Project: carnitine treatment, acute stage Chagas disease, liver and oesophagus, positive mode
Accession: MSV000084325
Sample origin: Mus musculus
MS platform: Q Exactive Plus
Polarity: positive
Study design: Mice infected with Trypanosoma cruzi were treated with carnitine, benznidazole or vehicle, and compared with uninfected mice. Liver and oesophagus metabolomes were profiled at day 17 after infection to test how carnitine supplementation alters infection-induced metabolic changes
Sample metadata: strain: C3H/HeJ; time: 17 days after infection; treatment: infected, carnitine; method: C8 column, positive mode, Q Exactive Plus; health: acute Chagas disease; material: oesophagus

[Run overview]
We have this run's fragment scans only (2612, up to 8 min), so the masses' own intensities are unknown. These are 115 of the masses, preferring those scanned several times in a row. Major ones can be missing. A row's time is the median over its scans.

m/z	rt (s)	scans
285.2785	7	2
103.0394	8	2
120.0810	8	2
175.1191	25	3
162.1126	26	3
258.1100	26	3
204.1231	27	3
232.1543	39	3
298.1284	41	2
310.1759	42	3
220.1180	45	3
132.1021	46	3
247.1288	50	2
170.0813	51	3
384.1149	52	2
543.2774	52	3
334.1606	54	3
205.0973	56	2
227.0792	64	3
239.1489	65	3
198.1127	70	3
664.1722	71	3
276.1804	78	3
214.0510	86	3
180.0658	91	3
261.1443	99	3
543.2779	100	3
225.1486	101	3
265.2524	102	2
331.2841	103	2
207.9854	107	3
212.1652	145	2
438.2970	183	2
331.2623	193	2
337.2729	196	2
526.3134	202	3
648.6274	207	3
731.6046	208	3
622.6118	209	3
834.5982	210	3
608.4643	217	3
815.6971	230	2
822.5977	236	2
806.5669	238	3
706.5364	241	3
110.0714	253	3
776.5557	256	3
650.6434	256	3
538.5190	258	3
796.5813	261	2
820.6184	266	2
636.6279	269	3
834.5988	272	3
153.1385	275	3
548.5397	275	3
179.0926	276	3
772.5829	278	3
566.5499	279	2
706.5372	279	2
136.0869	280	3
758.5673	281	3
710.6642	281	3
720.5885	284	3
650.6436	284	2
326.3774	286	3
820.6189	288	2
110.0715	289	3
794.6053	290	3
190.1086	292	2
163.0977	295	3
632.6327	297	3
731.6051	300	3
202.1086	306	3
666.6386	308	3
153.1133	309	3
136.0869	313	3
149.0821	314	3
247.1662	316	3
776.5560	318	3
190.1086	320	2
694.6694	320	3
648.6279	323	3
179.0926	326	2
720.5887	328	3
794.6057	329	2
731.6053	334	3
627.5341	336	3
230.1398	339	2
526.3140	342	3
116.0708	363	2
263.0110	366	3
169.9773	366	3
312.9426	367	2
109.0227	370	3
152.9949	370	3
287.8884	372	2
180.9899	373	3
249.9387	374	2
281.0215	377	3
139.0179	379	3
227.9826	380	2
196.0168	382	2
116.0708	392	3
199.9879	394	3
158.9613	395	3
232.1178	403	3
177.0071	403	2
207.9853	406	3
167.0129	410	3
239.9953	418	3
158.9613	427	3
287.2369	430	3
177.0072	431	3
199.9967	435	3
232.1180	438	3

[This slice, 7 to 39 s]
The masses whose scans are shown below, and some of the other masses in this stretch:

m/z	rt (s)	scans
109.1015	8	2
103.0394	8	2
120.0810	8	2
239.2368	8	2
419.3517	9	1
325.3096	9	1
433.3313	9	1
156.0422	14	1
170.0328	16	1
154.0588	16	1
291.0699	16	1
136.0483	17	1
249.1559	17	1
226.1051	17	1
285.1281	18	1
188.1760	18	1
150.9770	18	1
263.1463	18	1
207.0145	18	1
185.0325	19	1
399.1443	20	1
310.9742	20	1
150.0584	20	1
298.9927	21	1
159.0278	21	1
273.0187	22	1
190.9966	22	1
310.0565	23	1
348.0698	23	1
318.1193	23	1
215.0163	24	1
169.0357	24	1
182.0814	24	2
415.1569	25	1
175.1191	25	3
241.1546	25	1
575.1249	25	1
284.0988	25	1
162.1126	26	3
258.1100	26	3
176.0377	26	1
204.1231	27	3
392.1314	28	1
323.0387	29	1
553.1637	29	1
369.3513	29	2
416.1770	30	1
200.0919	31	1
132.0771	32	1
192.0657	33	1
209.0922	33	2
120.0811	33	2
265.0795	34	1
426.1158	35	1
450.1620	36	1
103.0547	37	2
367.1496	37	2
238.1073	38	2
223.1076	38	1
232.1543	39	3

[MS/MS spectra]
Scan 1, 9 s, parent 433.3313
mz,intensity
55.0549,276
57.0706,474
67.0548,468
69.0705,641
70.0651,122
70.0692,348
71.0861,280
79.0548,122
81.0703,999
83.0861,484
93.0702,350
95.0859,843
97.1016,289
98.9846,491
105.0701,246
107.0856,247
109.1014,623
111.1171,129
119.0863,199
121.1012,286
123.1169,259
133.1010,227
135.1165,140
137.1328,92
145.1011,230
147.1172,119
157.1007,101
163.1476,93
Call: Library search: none. Formula: undetermined. By mass alone: 163.1476 C12H19+, 157.1007 C12H13+, 147.1172 C11H15+, 145.1011 C11H13+, 137.1328 C10H17+, 135.1165 C10H15+, 133.1010 C10H13+, 123.1169 C9H15+, 121.1012 C9H13+, 119.0863 C9H11+, 111.1171 C8H15+, 109.1014 C8H13+, 107.0856 C8H11+, 105.0701 C8H9+, 97.1016 C7H13+, 95.0859 C7H11+, 93.0702 C7H9+, 83.0861 C6H11+, 81.0703 C6H9+, 79.0548 C6H7+, 71.0861 C5H11+, 70.0651 C4H8N+, 69.0705 C5H9+, 67.0548 C5H7+, 57.0706 C4H9+, 55.0549 C4H7+.

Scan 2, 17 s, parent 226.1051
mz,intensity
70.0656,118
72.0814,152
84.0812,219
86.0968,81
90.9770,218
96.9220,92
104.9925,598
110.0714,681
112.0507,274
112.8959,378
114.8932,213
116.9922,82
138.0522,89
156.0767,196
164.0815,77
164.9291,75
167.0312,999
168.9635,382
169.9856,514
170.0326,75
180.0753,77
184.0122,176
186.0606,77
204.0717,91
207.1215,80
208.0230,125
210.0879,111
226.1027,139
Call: Best ion formula, uncertain: C9H17NNaO4+. This ion alone may not settle the call.

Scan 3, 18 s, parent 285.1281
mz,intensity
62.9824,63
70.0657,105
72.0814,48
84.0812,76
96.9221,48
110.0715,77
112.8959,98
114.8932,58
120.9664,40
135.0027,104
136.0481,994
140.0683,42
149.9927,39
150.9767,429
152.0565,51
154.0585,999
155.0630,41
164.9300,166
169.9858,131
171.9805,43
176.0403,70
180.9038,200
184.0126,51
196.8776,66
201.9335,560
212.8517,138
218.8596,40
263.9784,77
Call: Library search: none. Formula: undetermined. By mass alone: 84.0812 C5H10N+, 70.0657 C4H8N+.

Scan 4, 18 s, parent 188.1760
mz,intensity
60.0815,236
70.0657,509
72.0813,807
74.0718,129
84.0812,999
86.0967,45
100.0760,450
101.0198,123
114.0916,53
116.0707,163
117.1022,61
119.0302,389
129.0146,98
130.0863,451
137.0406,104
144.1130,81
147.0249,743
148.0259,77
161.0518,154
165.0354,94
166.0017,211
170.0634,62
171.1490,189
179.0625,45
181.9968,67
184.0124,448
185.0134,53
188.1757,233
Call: Likely N1-Acetylspermidine, CC(=O)NCCCNCCCCN (C9H21N3O, [M+H]+). Likely class: Carboximidic acids and derivatives. This scan alone may not settle the call.
Peaks:
  188.1757 precursor
  171.1490 C9H19N2O+ (NH3 lost)
  144.1130 C6H14N3O+ (C3H8 lost)
  117.1022 C5H13N2O+ (C4H9N lost)
  114.0916 C6H12NO+ (C3H10N2 lost)
  100.0760 C5H10NO+ (C4H12N2 lost)
  86.0967 C5H12N+
  84.0812 C5H10N+
  72.0813 C4H10N+
  70.0657 C4H8N+
  60.0815 C3H10N+
Ranked candidates for C9H21N3O [M+H]+:
  N1-Acetylspermidine, CC(=O)NCCCNCCCCN: 0.73
  N8-Acetylspermidine, CC(=O)NCCCCNCCCN: 0.03
  none of these: 0.24

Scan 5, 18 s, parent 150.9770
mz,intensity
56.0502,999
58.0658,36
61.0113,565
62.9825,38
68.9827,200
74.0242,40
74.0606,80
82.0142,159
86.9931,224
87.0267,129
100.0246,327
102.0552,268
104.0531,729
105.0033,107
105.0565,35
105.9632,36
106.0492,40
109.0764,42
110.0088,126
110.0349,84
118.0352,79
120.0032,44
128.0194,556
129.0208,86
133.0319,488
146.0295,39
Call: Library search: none. Formula: undetermined.

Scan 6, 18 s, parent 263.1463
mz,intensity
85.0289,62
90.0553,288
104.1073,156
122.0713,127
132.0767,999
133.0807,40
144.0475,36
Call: [2M+H]+ of C4H9N3O2; best candidate, uncertain: Creatine, CN(CC(=O)O)C(=N)N. This ion alone may not settle the call.
Peaks:
  132.0767 C4H10N3O2+
  122.0713 C6H8N3+
  104.1073 C5H14NO+
  90.0553 C3H8NO2+
  85.0289 C4H5O2+

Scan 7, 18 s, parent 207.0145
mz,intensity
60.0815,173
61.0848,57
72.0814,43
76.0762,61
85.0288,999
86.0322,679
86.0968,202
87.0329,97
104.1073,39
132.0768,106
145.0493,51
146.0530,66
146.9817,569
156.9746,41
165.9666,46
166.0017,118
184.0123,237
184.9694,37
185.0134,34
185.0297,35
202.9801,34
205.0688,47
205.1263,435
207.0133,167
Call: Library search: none. Formula: undetermined.

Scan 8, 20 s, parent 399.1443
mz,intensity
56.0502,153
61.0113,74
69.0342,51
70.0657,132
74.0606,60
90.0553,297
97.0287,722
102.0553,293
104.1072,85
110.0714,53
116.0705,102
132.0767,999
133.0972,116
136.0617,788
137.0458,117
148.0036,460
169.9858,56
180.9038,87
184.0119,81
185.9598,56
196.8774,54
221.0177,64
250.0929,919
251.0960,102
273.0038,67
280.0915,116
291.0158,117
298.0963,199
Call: Ion C15H23N6O5S+, likely [M]+ of C15H23N6O5S; structure open. Likely class: 5'-deoxyribonucleosides.
Peaks:
  298.0963 C11H16N5O3S+
  280.0915 C10H12N6O4+•
  273.0038 C6H5N6O5S+
  250.0929 C10H12N5O3+
  185.9598 C4N3O4S+
  137.0458 C5H5N4O+
  133.0972 C5H13N2O2+
  132.0767 C4H10N3O2+
  116.0705 C5H10NO2+
  110.0714 C5H8N3+
  104.1072 C5H14NO+
  102.0553 C4H8NO2+
  97.0287 C5H5O2+
  90.0553 C3H8NO2+
  74.0606 C3H8NO+
  70.0657 C4H8N+
  69.0342 C4H5O+
  61.0113 C2H5S+
  56.0502 C3H6N+

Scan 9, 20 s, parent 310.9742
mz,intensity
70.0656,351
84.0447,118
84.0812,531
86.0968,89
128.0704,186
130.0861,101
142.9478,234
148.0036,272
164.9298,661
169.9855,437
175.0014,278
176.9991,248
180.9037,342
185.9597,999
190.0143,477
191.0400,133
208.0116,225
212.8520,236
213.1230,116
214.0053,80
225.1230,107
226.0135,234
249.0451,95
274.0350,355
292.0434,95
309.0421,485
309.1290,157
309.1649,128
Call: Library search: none. Formula: undetermined. By mass alone: 86.0968 C5H12N+, 84.0812 C5H10N+, 84.0447 C4H6NO+, 70.0656 C4H8N+.

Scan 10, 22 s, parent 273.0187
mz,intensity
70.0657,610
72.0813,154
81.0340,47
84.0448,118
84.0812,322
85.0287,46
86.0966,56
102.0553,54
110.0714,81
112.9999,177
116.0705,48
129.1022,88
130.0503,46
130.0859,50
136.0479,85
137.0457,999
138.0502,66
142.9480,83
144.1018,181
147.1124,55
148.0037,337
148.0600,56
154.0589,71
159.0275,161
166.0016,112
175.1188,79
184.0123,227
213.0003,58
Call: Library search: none. Formula: undetermined. By mass alone: 84.0448 C4H6NO+, 72.0813 C4H10N+, 70.0657 C4H8N+.

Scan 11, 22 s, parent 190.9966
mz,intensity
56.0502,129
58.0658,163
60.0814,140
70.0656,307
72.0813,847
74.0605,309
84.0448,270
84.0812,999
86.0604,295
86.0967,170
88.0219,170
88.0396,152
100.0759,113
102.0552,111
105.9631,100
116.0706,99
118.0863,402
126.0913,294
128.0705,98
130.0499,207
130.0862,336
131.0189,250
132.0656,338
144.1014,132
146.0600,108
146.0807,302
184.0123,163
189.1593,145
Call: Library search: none. Formula: undetermined.

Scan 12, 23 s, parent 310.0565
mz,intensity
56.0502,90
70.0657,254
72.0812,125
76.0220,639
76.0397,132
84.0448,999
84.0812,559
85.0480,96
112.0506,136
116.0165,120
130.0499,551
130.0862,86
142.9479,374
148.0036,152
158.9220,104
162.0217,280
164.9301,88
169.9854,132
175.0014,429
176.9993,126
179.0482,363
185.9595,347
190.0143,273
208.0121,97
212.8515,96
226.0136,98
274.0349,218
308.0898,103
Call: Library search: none. Candidate ion formulas, none certain: C8H17NNaO8S+ 0.08. Precursor loses C6H10O5 to 148.0036. By mass alone: 130.0499 C5H8NO3+, 112.0506 C4H6N3O+, 84.0812 C5H10N+, 84.0448 C4H6NO+, 76.0397 C2H6NO2+, 72.0812 C4H10N+, 70.0657 C4H8N+, 56.0502 C3H6N+.

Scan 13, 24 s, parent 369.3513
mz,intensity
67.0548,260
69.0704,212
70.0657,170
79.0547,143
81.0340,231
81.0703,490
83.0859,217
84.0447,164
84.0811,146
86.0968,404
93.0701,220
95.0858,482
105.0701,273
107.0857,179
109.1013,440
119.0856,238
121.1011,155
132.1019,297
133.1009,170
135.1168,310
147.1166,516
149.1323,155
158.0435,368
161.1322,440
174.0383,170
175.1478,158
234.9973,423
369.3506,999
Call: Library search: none. Formula: undetermined. By mass alone: 161.1322 C12H17+, 149.1323 C11H17+, 147.1166 C11H15+, 135.1168 C10H15+, 133.1009 C10H13+, 121.1011 C9H13+, 119.0856 C9H11+, 109.1013 C8H13+, 107.0857 C8H11+, 105.0701 C8H9+, 95.0858 C7H11+, 93.0701 C7H9+, 86.0968 C5H12N+, 84.0811 C5H10N+, 84.0447 C4H6NO+, 83.0859 C6H11+, 81.0703 C6H9+, 81.0340 C5H5O+, 79.0547 C6H7+, 70.0657 C4H8N+, 69.0704 C5H9+, 67.0548 C5H7+.

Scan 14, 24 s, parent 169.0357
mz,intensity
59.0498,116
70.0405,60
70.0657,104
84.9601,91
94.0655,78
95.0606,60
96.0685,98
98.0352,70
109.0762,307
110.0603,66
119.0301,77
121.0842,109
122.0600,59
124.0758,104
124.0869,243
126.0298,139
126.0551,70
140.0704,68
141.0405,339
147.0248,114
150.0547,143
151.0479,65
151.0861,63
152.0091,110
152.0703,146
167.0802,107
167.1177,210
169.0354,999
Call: Tentatively Uric acid, O=c1[nH]c(=O)c2[nH]c(O)nc2[nH]1 or a related isomer (C5H4N4O3, [M+H]+).

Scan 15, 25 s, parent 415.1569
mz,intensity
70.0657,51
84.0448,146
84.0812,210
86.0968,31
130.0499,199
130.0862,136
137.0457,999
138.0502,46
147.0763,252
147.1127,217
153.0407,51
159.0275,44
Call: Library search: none. Candidate ion formulas, none certain: C15H23N6O8+ 0.28. By mass alone: 147.1127 C6H15N2O2+, 147.0763 C5H11N2O3+, 130.0499 C5H8NO3+, 84.0812 C5H10N+, 84.0448 C4H6NO+, 70.0657 C4H8N+.

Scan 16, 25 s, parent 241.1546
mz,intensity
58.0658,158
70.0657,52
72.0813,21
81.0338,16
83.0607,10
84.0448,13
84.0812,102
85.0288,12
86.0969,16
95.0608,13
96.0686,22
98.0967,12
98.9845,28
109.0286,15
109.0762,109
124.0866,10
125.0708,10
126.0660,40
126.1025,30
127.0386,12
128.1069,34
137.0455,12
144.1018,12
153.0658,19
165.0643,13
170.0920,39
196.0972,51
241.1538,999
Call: Best ion formula, uncertain: C12H21N2O3+.
Peaks:
  241.1538 precursor
  196.0972 C10H14NO3+ (C2H7N lost)
  153.0658 C7H9N2O2+ (C5H12O lost)
  144.1018 C7H14NO2+ (C5H7NO lost)
  128.1069 C7H14NO+
  127.0386 C6H7O3+
  125.0708 C6H9N2O+
  109.0762 C6H9N2+
  109.0286 C6H5O2+
  98.0967 C6H12N+
  95.0608 C5H7N2+
  86.0969 C5H12N+
  85.0288 C4H5O2+
  84.0812 C5H10N+
  84.0448 C4H6NO+
  83.0607 C4H7N2+
  81.0338 C5H5O+
  72.0813 C4H10N+
  70.0657 C4H8N+
  58.0658 C3H8N+
Ranked candidates for C12H17NO3 [M+NH4]+:
  Ethamivan, CCN(CC)C(=O)c1ccc(O)c(OC)c1: 0.42
  none of these: 0.58

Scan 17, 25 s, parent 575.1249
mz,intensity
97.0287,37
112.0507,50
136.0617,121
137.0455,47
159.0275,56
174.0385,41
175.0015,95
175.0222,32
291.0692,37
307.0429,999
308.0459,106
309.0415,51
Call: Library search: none. Formula: undetermined.

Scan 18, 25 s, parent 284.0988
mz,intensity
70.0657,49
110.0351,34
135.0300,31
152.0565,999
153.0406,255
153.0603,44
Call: [M+H]+ of C10H13N5O5; best candidate, uncertain: Guanosine, Nc1nc2c(ncn2C2OC(CO)C(O)C2O)c(=O)[nH]1. Likely class: Purine nucleosides.
Peaks:
  153.0406 C5H5N4O2+
  152.0565 C5H6N5O+
  70.0657 C4H8N+
Ranked candidates for C10H13N5O5 [M+H]+:
  Guanosine, Nc1nc2c(ncn2C2OC(CO)C(O)C2O)c(=O)[nH]1: 0.65
  none of these: 0.35

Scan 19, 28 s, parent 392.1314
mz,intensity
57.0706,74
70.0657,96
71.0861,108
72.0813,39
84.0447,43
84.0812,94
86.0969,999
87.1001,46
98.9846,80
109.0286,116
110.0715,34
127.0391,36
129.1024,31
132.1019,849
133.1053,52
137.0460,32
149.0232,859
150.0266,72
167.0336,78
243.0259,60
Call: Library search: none. Formula: undetermined. By mass alone: 86.0969 C5H12N+, 84.0812 C5H10N+, 71.0861 C5H11+, 70.0657 C4H8N+, 57.0706 C4H9+.

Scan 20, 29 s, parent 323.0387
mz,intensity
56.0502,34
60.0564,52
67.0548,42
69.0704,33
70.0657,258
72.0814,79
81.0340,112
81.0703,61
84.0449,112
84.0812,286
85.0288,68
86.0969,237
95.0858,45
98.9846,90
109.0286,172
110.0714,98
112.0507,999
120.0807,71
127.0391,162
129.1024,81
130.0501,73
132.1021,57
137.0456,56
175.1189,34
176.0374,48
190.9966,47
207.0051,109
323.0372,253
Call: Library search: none. Candidate ion formulas, none certain: C8H12N4O8P+ 0.22. By mass alone: 130.0501 C5H8NO3+, 120.0807 C8H10N+, 112.0507 C4H6N3O+, 110.0714 C5H8N3+, 86.0969 C5H12N+, 85.0288 C4H5O2+, 84.0812 C5H10N+, 84.0449 C4H6NO+, 81.0703 C6H9+, 81.0340 C5H5O+, 72.0814 C4H10N+, 70.0657 C4H8N+.

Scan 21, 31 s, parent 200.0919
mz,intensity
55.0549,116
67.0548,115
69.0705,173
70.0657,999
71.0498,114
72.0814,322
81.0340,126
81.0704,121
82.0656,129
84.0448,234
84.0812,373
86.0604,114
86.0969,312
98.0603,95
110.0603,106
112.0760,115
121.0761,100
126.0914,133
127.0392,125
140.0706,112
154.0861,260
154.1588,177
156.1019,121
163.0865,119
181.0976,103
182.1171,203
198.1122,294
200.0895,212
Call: Best ion formula, uncertain: C9H14NO4+. This scan alone may not settle the call.
Peaks:
  156.1019 C8H14NO2+ (CO2 lost)
  154.0861 C8H12NO2+ (CH2O2 lost)
  140.0706 C7H10NO2+ (C2H4O2 lost)
  127.0392 C6H7O3+ (C3H7NO lost)
  126.0914 C7H12NO+ (C2H2O3 lost)
  112.0760 C6H10NO+ (C3H4O3 lost)
  110.0603 C6H8NO+ (C3H6O3 lost)
  98.0603 C5H8NO+
  86.0969 C5H12N+
  86.0604 C4H8NO+
  84.0812 C5H10N+
  84.0448 C4H6NO+
  82.0656 C5H8N+
  81.0704 C6H9+
  81.0340 C5H5O+
  72.0814 C4H10N+
  71.0498 C4H7O+
  70.0657 C4H8N+
  69.0705 C5H9+
  67.0548 C5H7+
  55.0549 C4H7+

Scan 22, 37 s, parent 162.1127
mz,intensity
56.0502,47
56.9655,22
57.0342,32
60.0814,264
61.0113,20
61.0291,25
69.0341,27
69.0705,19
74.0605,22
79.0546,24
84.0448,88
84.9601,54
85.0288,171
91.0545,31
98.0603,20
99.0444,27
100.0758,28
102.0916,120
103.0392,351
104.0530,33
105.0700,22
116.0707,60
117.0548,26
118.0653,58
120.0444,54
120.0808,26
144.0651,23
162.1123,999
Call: Ion formula C7H16NO3+; adduct and structure open.
Peaks:
  162.1123 precursor
  117.0548 C5H9O3+ (C2H7N lost)
  116.0707 C5H10NO2+ (C2H6O lost)
  103.0392 C4H7O3+ (C3H9N lost)
  102.0916 C5H12NO+ (C2H4O2 lost)
  100.0758 C5H10NO+ (C2H6O2 lost)
  99.0444 C5H7O2+
  98.0603 C5H8NO+
  91.0545 C7H7+
  85.0288 C4H5O2+
  84.0448 C4H6NO+
  79.0546 C6H7+
  74.0605 C3H8NO+ (C4H8O2 lost)
  69.0705 C5H9+ (C2H7NO3 lost)
  69.0341 C4H5O+
  61.0291 C2H5O2+
  60.0814 C3H10N+
  57.0342 C3H5O+
  56.0502 C3H6N+

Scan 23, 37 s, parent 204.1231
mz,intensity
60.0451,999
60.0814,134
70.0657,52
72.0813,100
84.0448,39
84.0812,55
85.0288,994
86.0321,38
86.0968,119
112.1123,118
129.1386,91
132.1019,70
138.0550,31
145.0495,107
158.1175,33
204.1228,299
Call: Ion formula C9H18NO4+; adduct and structure open.
Peaks:
  204.1228 precursor
  145.0495 C6H9O4+ (C3H9N lost)
  132.1019 C6H14NO2+ (C3H4O2 lost)
  112.1123 C7H14N+ (C2H4O4 lost)
  86.0968 C5H12N+
  85.0288 C4H5O2+
  84.0812 C5H10N+
  72.0813 C4H10N+
  70.0657 C4H8N+
  60.0814 C3H10N+
  60.0451 C2H6NO+

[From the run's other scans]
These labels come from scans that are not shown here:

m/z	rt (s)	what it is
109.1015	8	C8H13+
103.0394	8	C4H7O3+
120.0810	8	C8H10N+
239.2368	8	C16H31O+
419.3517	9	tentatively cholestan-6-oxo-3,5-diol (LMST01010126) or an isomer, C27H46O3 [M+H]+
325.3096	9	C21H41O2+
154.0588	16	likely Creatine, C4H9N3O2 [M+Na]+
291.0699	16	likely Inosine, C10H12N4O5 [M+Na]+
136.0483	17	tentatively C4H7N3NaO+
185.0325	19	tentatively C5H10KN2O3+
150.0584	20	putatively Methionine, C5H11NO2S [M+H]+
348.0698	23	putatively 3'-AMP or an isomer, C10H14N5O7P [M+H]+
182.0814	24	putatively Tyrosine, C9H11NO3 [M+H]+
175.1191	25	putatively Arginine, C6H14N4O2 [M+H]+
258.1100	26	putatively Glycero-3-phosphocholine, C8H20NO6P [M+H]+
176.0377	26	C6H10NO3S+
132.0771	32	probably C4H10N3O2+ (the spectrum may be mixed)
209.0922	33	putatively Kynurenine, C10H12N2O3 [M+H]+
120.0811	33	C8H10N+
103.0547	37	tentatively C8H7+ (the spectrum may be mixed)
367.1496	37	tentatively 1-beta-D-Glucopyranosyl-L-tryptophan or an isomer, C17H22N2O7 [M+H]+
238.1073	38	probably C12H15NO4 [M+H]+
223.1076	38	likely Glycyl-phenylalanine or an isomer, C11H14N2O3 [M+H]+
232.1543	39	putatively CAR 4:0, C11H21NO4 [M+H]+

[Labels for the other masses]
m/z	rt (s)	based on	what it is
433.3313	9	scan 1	unassigned
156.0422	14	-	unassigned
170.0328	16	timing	probably [M+K]+ of the molecule that gives 154.0588 (likely Creatine)
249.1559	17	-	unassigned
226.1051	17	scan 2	tentatively C9H17NNaO4+
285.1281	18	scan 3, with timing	probably [2M+Na]+ of the molecule that gives 154.0588 (likely Creatine)
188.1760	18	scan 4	likely N1-Acetylspermidine, C9H21N3O [M+H]+
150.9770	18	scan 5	unassigned
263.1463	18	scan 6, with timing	probably [2M+H]+ of the molecule that gives 154.0588 (likely Creatine)
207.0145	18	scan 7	unassigned
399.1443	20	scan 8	probably C15H23N6O5S [M]+
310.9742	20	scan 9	unassigned
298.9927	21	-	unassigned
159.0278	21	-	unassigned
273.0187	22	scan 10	unassigned
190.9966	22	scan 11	unassigned
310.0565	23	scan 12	unassigned
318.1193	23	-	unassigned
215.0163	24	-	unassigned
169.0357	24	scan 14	tentatively Uric acid or an isomer, C5H4N4O3 [M+H]+
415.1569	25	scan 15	unassigned
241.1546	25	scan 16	tentatively C12H21N2O3+
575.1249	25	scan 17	unassigned
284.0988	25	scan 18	tentatively Guanosine, C10H13N5O5 [M+H]+
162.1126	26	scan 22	C7H16NO3+
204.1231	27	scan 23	C9H18NO4+
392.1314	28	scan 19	unassigned
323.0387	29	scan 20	unassigned
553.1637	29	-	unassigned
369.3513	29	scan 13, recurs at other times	unassigned (perhaps background, or a peak's tail)
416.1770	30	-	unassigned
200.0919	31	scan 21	tentatively C9H14NO4+
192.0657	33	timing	probably [M+H-NH3]+ of the molecule that gives 209.0922 (putatively Kynurenine)
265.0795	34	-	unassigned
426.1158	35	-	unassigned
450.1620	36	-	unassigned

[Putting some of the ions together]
- At 16 s, 4 masses probably come from one molecule, likely Creatine (C4H9N3O2): 154.0588 [M+Na]+, 170.0328 [M+K]+, 263.1463 [2M+H]+ and 285.1281 [2M+Na]+.
- At 33 s, 2 masses probably come from one molecule, putatively Kynurenine (C10H12N2O3): 209.0922 [M+H]+ and 192.0657 [M+H-NH3]+.